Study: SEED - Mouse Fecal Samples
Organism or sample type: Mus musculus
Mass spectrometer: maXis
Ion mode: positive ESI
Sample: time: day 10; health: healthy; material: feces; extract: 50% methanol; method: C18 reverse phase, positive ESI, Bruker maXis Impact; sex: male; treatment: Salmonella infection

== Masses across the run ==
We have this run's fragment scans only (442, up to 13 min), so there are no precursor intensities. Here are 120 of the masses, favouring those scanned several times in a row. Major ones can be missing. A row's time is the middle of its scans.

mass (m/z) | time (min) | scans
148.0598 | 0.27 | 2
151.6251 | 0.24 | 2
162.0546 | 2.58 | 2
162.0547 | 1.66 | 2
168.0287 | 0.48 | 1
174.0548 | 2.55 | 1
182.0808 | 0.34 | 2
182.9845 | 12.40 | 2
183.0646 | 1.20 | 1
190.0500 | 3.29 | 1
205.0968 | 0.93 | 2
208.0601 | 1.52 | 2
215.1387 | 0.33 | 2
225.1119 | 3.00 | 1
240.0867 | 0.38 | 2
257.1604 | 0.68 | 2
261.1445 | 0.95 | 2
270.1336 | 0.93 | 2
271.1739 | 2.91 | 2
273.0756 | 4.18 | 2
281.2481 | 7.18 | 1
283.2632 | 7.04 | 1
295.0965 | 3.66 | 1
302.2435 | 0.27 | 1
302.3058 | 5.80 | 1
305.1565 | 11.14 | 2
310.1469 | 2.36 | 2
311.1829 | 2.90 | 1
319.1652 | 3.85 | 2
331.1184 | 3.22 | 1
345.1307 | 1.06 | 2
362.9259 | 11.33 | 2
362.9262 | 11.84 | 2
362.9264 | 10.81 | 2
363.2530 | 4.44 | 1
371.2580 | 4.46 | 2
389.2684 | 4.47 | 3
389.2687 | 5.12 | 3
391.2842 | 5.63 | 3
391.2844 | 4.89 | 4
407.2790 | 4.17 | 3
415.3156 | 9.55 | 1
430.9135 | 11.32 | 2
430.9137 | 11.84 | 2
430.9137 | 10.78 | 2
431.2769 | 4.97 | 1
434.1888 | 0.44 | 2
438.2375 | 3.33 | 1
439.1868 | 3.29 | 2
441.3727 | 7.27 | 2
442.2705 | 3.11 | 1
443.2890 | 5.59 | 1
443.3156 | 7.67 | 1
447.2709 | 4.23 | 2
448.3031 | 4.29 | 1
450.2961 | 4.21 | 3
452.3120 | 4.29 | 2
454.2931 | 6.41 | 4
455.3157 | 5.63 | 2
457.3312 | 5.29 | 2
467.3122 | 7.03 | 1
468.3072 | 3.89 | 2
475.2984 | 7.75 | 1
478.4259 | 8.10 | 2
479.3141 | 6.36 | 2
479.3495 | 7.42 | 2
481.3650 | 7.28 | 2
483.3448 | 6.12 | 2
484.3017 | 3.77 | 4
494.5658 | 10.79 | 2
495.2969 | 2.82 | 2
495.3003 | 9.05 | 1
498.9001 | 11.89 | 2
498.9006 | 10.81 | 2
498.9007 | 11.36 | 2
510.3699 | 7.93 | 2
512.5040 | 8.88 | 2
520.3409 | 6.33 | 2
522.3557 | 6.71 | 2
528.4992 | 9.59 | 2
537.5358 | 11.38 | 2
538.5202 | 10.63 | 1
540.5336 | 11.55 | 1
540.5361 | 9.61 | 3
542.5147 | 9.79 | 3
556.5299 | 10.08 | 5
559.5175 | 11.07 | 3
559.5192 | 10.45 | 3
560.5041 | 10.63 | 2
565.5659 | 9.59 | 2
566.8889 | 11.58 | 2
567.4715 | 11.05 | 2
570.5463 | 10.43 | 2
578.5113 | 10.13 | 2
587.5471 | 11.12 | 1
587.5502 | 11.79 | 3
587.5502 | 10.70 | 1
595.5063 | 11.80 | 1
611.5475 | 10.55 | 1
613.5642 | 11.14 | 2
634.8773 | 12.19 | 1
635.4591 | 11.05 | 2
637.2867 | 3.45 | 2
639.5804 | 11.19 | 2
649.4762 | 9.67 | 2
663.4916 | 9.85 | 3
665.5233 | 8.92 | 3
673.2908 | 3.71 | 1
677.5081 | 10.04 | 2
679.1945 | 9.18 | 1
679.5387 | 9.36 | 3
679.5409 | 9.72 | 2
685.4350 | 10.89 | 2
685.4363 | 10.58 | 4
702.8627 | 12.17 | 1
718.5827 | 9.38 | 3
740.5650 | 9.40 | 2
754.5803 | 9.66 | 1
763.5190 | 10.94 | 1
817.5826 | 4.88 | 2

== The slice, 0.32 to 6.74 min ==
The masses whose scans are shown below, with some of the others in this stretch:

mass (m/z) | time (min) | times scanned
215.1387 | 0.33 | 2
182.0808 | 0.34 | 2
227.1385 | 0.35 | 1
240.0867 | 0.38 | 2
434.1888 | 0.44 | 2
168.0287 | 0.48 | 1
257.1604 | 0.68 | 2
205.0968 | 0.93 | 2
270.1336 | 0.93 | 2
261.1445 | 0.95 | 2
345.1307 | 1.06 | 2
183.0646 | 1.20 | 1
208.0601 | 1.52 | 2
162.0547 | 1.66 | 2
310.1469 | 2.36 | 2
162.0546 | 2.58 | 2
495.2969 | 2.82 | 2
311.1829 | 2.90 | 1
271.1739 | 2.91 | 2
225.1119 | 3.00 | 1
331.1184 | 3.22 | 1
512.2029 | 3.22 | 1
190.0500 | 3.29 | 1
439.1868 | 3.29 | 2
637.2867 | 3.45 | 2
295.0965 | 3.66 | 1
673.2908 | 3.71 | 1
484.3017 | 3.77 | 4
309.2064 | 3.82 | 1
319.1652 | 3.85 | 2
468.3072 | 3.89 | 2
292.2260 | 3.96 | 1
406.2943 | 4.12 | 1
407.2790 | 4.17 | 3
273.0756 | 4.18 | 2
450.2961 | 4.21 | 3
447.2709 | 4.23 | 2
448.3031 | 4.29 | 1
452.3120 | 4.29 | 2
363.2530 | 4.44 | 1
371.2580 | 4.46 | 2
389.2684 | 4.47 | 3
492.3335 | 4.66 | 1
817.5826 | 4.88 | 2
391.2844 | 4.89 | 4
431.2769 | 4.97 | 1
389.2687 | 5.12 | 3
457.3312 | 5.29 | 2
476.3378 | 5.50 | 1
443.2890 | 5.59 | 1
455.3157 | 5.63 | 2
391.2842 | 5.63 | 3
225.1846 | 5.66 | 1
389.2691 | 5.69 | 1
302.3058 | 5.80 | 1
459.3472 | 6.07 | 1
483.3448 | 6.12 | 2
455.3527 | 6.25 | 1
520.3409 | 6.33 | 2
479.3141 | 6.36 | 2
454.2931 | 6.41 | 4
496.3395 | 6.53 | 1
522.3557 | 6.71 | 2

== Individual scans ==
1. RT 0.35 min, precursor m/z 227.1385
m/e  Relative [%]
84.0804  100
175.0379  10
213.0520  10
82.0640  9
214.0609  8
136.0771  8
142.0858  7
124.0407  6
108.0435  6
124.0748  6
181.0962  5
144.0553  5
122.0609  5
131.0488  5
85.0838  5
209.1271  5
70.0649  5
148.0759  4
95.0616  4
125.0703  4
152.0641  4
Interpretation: Ion formula probably C11H19N2O3+. Confidence 0.80.
Assigned peaks: 209.1271 = C11H17N2O2+; 181.0962 = C9H13N2O2+; 148.0759 = C9H10NO+; 142.0858 = C7H12NO2+; 131.0488 = C9H7O+; 125.0703 = C6H9N2O+; 124.0748 = C7H10NO+; 108.0435 = C6H6NO+; 84.0804 = C5H10N+; 82.0640 = C5H8N+; 70.0649 = C4H8N+

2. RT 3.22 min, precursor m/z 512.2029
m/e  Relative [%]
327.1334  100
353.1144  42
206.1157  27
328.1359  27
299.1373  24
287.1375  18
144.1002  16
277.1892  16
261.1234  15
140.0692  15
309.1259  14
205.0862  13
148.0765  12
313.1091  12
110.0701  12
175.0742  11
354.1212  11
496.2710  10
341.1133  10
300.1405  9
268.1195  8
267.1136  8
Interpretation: No confident formula. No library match.

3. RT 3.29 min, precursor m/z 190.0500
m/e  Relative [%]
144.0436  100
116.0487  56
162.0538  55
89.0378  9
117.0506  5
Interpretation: Likely Kynurenic acid, O=C(O)c1cc(=O)c2ccccc2[nH]1 (C10H7NO3, [M+H]+). Confidence 0.89.
Structure candidates for C10H7NO3 [M+H]+, most likely first: Kynurenic acid, O=C(O)c1cc(=O)c2ccccc2[nH]1, p=89%; something else, p=11%
Assigned peaks: 162.0538 = C9H8NO2+; 144.0436 = C9H6NO+; 116.0487 = C8H6N+; 89.0378 = C7H5+

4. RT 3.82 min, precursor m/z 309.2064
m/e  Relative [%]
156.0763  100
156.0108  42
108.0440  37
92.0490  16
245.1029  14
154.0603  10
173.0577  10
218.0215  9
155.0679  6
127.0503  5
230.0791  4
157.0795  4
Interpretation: By mass alone: 108.0440 C6H6NO+, 92.0490 C6H6N+. No confident formula. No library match.

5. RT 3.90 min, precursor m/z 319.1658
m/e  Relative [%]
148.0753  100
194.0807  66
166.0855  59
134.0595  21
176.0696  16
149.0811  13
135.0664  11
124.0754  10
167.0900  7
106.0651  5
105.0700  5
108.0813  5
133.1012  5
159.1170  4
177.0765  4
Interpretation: Ion C17H23N2O4+, likely [M+H]+ of C17H22N2O4; structure open. Confidence 0.87.
Assigned peaks: 194.0807 = C10H12NO3+; 176.0696 = C10H10NO2+; 166.0855 = C9H12NO2+; 159.1170 = C12H15+; 148.0753 = C9H10NO+; 134.0595 = C8H8NO+; 133.1012 = C10H13+; 124.0754 = C7H10NO+; 108.0813 = C7H10N+; 106.0651 = C7H8N+; 105.0700 = C8H9+

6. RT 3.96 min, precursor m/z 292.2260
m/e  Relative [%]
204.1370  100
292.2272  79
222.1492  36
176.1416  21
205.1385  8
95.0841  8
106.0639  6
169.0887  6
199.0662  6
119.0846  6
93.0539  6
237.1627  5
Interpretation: By mass alone: 119.0846 C9H11+. Formula candidates: C18H30NO2+ 0.33. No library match.

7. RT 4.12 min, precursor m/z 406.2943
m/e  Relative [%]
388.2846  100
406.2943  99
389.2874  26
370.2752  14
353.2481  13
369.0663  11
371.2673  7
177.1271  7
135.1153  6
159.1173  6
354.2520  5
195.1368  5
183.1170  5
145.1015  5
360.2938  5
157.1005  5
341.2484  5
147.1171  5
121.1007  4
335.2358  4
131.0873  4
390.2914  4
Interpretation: Ion C24H40NO4+, likely [M+H]+ of C24H39NO4; structure open. Confidence 0.77.
Structure candidates for C24H39NO4 [M+H]+, most likely first: CC(CCC(=O)O)C1CCC2C3C(=NO)CC4CC(O)CCC4(C)C3CCC12C, p=13%; CC(CCC(=O)O)C1CCC2C3NC(=O)CC4CC(O)CCC4(C)C3CCC12C, p=10%; CC(CCC(=O)O)C1CCC2C3CCC4CC(O)CCC4(C)C3CC(=O)NC12C, p=6%; CC(CCC(=O)O)C1CCC2C3C(N)C(=O)C4CC(O)CCC4(C)C3CCC12C (in silico), p=6%; CC(CCC(=O)O)C1CCC2C1(C)CCC1C3(C)CCC(O)CC3CC(=O)C12N, p=4%; something else, p=61%
Assigned peaks: 406.2943 = precursor; 388.2846 = C24H38NO3+; 353.2481 = C24H33O2+; 341.2484 = C23H33O2+; 335.2358 = C24H31O+; 195.1368 = C12H19O2+; 183.1170 = C14H15+; 177.1271 = C12H17O+; 159.1173 = C12H15+; 157.1005 = C12H13+; 147.1171 = C11H15+; 145.1015 = C11H13+; 121.1007 = C9H13+

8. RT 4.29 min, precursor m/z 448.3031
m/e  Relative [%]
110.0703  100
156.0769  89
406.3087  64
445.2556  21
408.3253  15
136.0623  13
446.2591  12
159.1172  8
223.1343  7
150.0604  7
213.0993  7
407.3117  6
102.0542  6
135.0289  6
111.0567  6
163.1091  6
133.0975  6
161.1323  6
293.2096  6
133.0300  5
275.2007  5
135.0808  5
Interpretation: By mass alone: 161.1323 C12H17+, 159.1172 C12H15+, 135.0808 C9H11O+, 110.0703 C5H8N3+, 102.0542 C4H8NO2+. Often a marker: 110.0703 (histidine immonium); isomers are possible. No confident formula. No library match.

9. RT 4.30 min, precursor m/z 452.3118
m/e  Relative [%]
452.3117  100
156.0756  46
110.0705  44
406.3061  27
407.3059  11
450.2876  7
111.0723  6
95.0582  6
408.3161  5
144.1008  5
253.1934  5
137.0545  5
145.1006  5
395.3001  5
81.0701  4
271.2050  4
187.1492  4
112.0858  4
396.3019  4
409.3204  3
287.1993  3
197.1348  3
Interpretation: Ion C24H42N3O5+, likely [M+H]+ of C24H41N3O5; structure open. A better scan would help confirm this. Confidence 0.76.
Structure candidates for C24H41N3O5 [M+H]+, most likely first: O=C(O)CCCCCCCCCCCCCCCCC(=O)NC(Cc1cnc[nH]1)C(=O)O (in silico), p=9%; O=C(CCCCCCCC1OC1CCCCCCCCO)NC(Cc1cnc[nH]1)C(=O)O (in silico), p=5%; something else, p=86%
Assigned peaks: 452.3117 = precursor; 406.3061 = C23H40N3O3+; 287.1993 = C19H27O2+; 271.2050 = C19H27O+; 156.0756 = C6H10N3O2+; 145.1006 = C11H13+; 144.1008 = C7H14NO2+; 137.0545 = C3H9N2O4+; 112.0858 = C5H10N3+; 110.0705 = C5H8N3+; 81.0701 = C6H9+

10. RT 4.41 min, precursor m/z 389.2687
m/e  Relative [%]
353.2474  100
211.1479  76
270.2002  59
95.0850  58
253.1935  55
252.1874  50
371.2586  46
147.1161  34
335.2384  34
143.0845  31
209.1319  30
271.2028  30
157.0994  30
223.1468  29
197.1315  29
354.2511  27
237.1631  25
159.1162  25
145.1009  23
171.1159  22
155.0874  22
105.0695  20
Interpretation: Ion C24H37O4+, likely [M+H-2H2O]+ of C24H40O6; structure open. Confidence 0.81.
Structure candidates for C24H40O6 [M+H-2H2O]+, most likely first: CC(CCC(=O)O)C1C(O)CC2C3C(O)C(O)C4CC(O)CCC4(C)C3CCC21C (in silico), p=19%; something else, p=81%
Assigned peaks: 371.2586 = C24H35O3+; 353.2474 = C24H33O2+; 253.1935 = C19H25+; 252.1874 = C19H24+•; 211.1479 = C16H19+; 209.1319 = C16H17+; 197.1315 = C15H17+; 171.1159 = C13H15+; 159.1162 = C12H15+; 147.1161 = C11H15+; 145.1009 = C11H13+; 143.0845 = C11H11+; 105.0695 = C8H9+; 95.0850 = C7H11+

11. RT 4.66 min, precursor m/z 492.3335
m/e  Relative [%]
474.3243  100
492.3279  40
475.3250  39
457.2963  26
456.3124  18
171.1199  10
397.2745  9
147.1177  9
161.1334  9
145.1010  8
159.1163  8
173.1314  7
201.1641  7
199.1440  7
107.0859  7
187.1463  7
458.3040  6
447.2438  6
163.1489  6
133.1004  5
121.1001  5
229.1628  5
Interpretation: Mass differences fit H2O + NH3 to 457.2963, 2 H2O to 456.3124. By mass alone: 173.1314 C13H17+, 159.1163 C12H15+, 145.1010 C11H13+, 133.1004 C10H13+, 107.0859 C8H11+. No confident formula. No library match.

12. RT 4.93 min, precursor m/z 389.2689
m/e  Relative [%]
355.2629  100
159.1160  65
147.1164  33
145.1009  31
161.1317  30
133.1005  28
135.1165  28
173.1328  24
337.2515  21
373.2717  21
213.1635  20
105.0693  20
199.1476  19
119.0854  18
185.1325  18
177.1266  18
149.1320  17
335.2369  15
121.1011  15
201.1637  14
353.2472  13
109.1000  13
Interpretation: The ion is C24H37O4+. Confidence 0.99.
Assigned peaks: 353.2472 = C24H33O2+; 335.2369 = C24H31O+; 213.1635 = C16H21+; 201.1637 = C15H21+; 199.1476 = C15H19+; 185.1325 = C14H17+; 177.1266 = C12H17O+; 173.1328 = C13H17+; 161.1317 = C12H17+; 159.1160 = C12H15+; 149.1320 = C11H17+; 147.1164 = C11H15+; 145.1009 = C11H13+; 135.1165 = C10H15+; 133.1005 = C10H13+; 121.1011 = C9H13+; 119.0854 = C9H11+; 109.1000 = C8H13+; 105.0693 = C8H9+

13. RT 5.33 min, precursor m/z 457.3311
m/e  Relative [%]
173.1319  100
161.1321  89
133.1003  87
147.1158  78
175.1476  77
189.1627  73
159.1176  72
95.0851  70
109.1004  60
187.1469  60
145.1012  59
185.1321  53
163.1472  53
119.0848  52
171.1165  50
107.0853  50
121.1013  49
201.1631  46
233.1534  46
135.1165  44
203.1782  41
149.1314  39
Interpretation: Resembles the [M+H]+ spectrum of Platanic acid (CC(=O)C1CCC2(C(=O)O)CCC3(C)C(CCC4C5(C)CCC(O)C(C)(C)C5CCC43C)C12, m/z 459.3469); the precursor differs by -H2. (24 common, 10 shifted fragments) So [M+H]+ of C29H44O4. Likely change: two fewer hydrogens (one more ring or double bond). The formula is firmer than the structure.
Assigned peaks: 233.1534 = C15H21O2+; 203.1782 = C15H23+; 201.1631 = C15H21+; 189.1627 = C14H21+; 187.1469 = C14H19+; 185.1321 = C14H17+; 175.1476 = C13H19+; 173.1319 = C13H17+; 171.1165 = C13H15+; 163.1472 = C12H19+; 161.1321 = C12H17+; 149.1314 = C11H17+; 147.1158 = C11H15+; 145.1012 = C11H13+; 135.1165 = C10H15+; 133.1003 = C10H13+; 121.1013 = C9H13+; 119.0848 = C9H11+; 109.1004 = C8H13+; 107.0853 = C8H11+; 95.0851 = C7H11+

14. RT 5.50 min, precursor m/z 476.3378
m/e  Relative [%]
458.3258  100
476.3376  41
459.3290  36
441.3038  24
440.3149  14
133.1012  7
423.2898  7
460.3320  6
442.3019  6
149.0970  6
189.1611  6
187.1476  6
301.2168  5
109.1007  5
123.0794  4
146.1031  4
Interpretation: Mass differences fit H2O to 458.3258, 2 H2O to 440.3149. By mass alone: 133.1012 C10H13+. No confident formula. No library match.

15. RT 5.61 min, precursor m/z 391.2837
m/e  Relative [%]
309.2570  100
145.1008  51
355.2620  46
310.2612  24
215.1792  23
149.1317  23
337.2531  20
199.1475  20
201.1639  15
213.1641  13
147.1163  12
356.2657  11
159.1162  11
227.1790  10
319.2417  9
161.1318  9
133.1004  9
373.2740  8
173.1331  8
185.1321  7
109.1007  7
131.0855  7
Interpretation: [M+H]+, C24H38O4, CC(CCC(=O)O)C1CCC2C3CCC4CC(O)CCC4(C)C3CC(=O)C12C, 12-Ketolithocholic acid [level 2] Regioisomers cannot be ruled out by MS2.
Assigned peaks: 373.2740 = C24H37O3+; 355.2620 = C24H35O2+; 337.2531 = C24H33O+; 319.2417 = C24H31+; 309.2570 = C23H33+; 227.1790 = C17H23+; 215.1792 = C16H23+; 213.1641 = C16H21+; 201.1639 = C15H21+; 199.1475 = C15H19+; 185.1321 = C14H17+; 173.1331 = C13H17+; 161.1318 = C12H17+; 159.1162 = C12H15+; 149.1317 = C11H17+; 147.1163 = C11H15+; 145.1008 = C11H13+; 133.1004 = C10H13+; 131.0855 = C10H11+; 109.1007 = C8H13+

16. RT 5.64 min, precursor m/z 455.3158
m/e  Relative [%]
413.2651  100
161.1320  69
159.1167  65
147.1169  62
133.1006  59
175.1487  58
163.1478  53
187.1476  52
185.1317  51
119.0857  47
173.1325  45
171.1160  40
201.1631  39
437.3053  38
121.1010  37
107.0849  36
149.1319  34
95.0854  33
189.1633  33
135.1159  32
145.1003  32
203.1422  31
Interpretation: Ion formula probably C29H43O4+. Confidence 0.69.
Assigned peaks: 437.3053 = C29H41O3+; 203.1422 = C14H19O+; 201.1631 = C15H21+; 189.1633 = C14H21+; 187.1476 = C14H19+; 185.1317 = C14H17+; 175.1487 = C13H19+; 173.1325 = C13H17+; 171.1160 = C13H15+; 163.1478 = C12H19+; 161.1320 = C12H17+; 159.1167 = C12H15+; 149.1319 = C11H17+; 147.1169 = C11H15+; 145.1003 = C11H13+; 135.1159 = C10H15+; 133.1006 = C10H13+; 121.1010 = C9H13+; 119.0857 = C9H11+; 107.0849 = C8H11+; 95.0854 = C7H11+

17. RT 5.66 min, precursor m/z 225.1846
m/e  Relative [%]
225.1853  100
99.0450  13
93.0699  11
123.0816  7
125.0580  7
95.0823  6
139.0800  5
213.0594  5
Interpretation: The ion is C14H25O2+. A better scan would help confirm this.

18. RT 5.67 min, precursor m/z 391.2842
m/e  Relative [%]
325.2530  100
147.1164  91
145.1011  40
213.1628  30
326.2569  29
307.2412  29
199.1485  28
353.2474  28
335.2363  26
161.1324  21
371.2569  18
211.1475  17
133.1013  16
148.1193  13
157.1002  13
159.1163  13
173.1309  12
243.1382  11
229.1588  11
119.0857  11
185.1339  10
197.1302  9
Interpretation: [M+H]+ of C24H38O4; best candidate, uncertain: 12-Ketolithocholic acid, CC(CCC(=O)O)C1CCC2C3CCC4CC(O)CCC4(C)C3CC(=O)C12C. Confidence 0.50. Likely class: Steroids and steroid derivatives.
Structure candidates for C24H38O4 [M+H]+, most likely first: 12-Ketolithocholic acid, CC(CCC(=O)O)C1CCC2C3CCC4CC(O)CCC4(C)C3CC(=O)C12C, p=50%; 7beta-Hydroxy-12-oxo-5beta-cholan-24-oic Acid, CC(CCC(=O)O)C1CCC2C3C(O)CC4CCCCC4(C)C3CC(=O)C12C, p=4%; something else, p=46%
Assigned peaks: 325.2530 = C23H33O+; 307.2412 = C23H31+; 229.1588 = C16H21O+; 213.1628 = C16H21+; 211.1475 = C16H19+; 199.1485 = C15H19+; 161.1324 = C12H17+; 159.1163 = C12H15+; 157.1002 = C12H13+; 147.1164 = C11H15+; 145.1011 = C11H13+; 133.1013 = C10H13+; 119.0857 = C9H11+

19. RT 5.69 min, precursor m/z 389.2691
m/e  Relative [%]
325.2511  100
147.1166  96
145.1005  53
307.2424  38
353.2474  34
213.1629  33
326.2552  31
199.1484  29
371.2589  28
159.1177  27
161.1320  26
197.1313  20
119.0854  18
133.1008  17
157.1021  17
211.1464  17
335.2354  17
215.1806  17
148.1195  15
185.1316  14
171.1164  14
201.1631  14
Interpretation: The ion is C24H37O4+. Confidence 1.00.
Assigned peaks: 371.2589 = C24H35O3+; 353.2474 = C24H33O2+; 335.2354 = C24H31O+; 325.2511 = C23H33O+; 307.2424 = C23H31+; 213.1629 = C16H21+; 201.1631 = C15H21+; 199.1484 = C15H19+; 197.1313 = C15H17+; 185.1316 = C14H17+; 171.1164 = C13H15+; 161.1320 = C12H17+; 147.1166 = C11H15+; 145.1005 = C11H13+; 133.1008 = C10H13+; 119.0854 = C9H11+

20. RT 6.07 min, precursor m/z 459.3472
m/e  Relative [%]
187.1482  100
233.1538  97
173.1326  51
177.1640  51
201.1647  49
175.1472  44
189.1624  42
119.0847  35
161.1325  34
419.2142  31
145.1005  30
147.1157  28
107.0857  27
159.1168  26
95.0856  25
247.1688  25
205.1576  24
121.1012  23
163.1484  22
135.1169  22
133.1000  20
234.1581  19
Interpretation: Ion C29H47O4+, likely [M+H]+ of C29H46O4; structure open. Confidence 0.97.
Assigned peaks: 247.1688 = C16H23O2+; 233.1538 = C15H21O2+; 205.1576 = C14H21O+; 189.1624 = C14H21+; 187.1482 = C14H19+; 177.1640 = C13H21+; 175.1472 = C13H19+; 173.1326 = C13H17+; 163.1484 = C12H19+; 161.1325 = C12H17+; 159.1168 = C12H15+; 147.1157 = C11H15+; 145.1005 = C11H13+; 135.1169 = C10H15+; 133.1000 = C10H13+; 121.1012 = C9H13+; 119.0847 = C9H11+; 107.0857 = C8H11+; 95.0856 = C7H11+

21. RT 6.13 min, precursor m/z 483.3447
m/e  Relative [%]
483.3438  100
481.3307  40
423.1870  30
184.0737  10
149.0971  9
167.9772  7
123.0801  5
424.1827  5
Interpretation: The ion is C29H48NaO4+. This ion alone may not settle the call.

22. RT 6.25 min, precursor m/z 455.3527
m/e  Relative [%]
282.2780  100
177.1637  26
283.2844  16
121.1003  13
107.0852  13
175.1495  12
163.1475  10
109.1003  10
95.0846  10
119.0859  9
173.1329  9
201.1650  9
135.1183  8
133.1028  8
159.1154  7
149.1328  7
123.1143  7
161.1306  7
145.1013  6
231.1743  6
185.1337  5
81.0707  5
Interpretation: The ion is C30H47O3+. Much of the strong signal is not assigned to this ion.

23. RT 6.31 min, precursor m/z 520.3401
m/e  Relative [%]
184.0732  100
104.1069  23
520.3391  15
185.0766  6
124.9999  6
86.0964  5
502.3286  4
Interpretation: lysophosphatidylcholine; LPC 18:2; C26H50NO7P; [M+H]+.
Assigned peaks: 520.3391 = precursor; 502.3286 = C26H49NO6P+; 184.0732 = C5H15NO4P+; 124.9999 = C2H6O4P+; 104.1069 = C5H14NO+; 86.0964 = C5H12N+

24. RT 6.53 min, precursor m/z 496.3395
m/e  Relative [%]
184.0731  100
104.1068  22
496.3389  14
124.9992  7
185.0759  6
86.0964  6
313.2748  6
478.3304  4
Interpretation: Fragments are those of a lysophosphatidylcholine. Mass fits LPC 16:0, C24H50NO7P, as [M+H]+. The spectrum gives chain length, not branching or attachment site.
Assigned peaks: 496.3389 = precursor; 478.3304 = C24H49NO6P+; 184.0731 = C5H15NO4P+; 124.9992 = C2H6O4P+; 104.1068 = C5H14NO+; 86.0964 = C5H12N+

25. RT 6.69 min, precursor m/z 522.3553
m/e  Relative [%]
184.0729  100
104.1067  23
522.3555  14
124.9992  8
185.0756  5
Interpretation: Level 3: LPC 18:1 | C26H52NO7P | [M+H]+.
Assigned peaks: 522.3555 = precursor; 184.0729 = C5H15NO4P+; 124.9992 = C2H6O4P+; 104.1067 = C5H14NO+

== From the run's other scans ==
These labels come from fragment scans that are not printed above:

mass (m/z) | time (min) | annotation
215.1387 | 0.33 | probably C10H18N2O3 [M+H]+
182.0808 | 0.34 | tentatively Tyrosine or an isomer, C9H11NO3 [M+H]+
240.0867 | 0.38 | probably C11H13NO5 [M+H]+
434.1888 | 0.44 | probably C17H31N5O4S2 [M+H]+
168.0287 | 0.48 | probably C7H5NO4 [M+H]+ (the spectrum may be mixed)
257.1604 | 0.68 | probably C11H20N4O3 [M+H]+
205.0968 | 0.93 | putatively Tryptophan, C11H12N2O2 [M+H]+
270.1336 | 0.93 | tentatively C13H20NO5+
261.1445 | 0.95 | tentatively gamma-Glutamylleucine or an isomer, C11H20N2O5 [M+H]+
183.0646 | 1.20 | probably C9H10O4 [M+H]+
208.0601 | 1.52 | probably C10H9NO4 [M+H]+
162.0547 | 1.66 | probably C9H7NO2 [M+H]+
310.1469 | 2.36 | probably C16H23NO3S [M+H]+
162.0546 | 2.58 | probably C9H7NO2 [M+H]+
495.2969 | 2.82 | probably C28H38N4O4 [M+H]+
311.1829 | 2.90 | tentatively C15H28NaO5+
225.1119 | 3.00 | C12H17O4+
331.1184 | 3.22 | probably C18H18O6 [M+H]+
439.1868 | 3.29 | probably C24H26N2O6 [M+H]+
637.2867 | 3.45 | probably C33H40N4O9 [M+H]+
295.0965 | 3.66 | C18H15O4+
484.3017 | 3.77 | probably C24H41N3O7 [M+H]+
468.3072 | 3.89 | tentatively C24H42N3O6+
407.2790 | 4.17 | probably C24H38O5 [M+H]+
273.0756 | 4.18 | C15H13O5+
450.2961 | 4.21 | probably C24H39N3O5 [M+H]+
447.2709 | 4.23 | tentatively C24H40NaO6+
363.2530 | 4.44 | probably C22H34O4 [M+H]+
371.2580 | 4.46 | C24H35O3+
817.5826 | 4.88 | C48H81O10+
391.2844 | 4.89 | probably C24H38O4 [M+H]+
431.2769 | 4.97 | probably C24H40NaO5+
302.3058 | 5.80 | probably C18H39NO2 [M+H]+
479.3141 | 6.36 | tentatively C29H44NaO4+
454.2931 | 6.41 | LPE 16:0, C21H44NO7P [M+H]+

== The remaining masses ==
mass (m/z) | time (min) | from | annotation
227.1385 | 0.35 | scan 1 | tentatively C11H19N2O3+
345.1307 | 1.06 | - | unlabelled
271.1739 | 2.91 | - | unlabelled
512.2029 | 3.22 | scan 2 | unlabelled
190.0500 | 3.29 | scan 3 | likely Kynurenic acid, C10H7NO3 [M+H]+
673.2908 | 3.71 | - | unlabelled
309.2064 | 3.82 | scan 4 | unlabelled
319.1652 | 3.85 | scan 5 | probably C17H22N2O4 [M+H]+
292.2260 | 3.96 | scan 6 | unlabelled
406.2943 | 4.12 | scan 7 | probably C24H39NO4 [M+H]+
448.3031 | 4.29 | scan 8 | unlabelled
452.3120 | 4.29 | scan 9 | probably C24H41N3O5 [M+H]+
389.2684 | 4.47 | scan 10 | probably C24H40O6 [M+H-2H2O]+
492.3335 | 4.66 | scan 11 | unlabelled
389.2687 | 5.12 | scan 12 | C24H37O4+
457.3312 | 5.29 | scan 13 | probably C29H44O4 [M+H]+
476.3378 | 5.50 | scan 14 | unlabelled
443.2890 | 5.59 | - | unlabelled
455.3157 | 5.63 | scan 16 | tentatively C29H43O4+
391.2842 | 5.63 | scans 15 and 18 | putatively 12-Ketolithocholic acid, C24H38O4 [M+H]+
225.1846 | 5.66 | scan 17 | probably C14H25O2+
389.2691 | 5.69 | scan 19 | C24H37O4+
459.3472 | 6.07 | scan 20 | probably C29H46O4 [M+H]+
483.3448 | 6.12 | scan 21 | probably C29H48NaO4+
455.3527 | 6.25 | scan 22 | probably C30H47O3+ (the spectrum may be mixed)
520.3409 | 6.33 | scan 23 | LPC 18:2, C26H50NO7P [M+H]+
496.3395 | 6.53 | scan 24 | LPC 16:0, C24H50NO7P [M+H]+
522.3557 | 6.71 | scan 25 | LPC 18:1, C26H52NO7P [M+H]+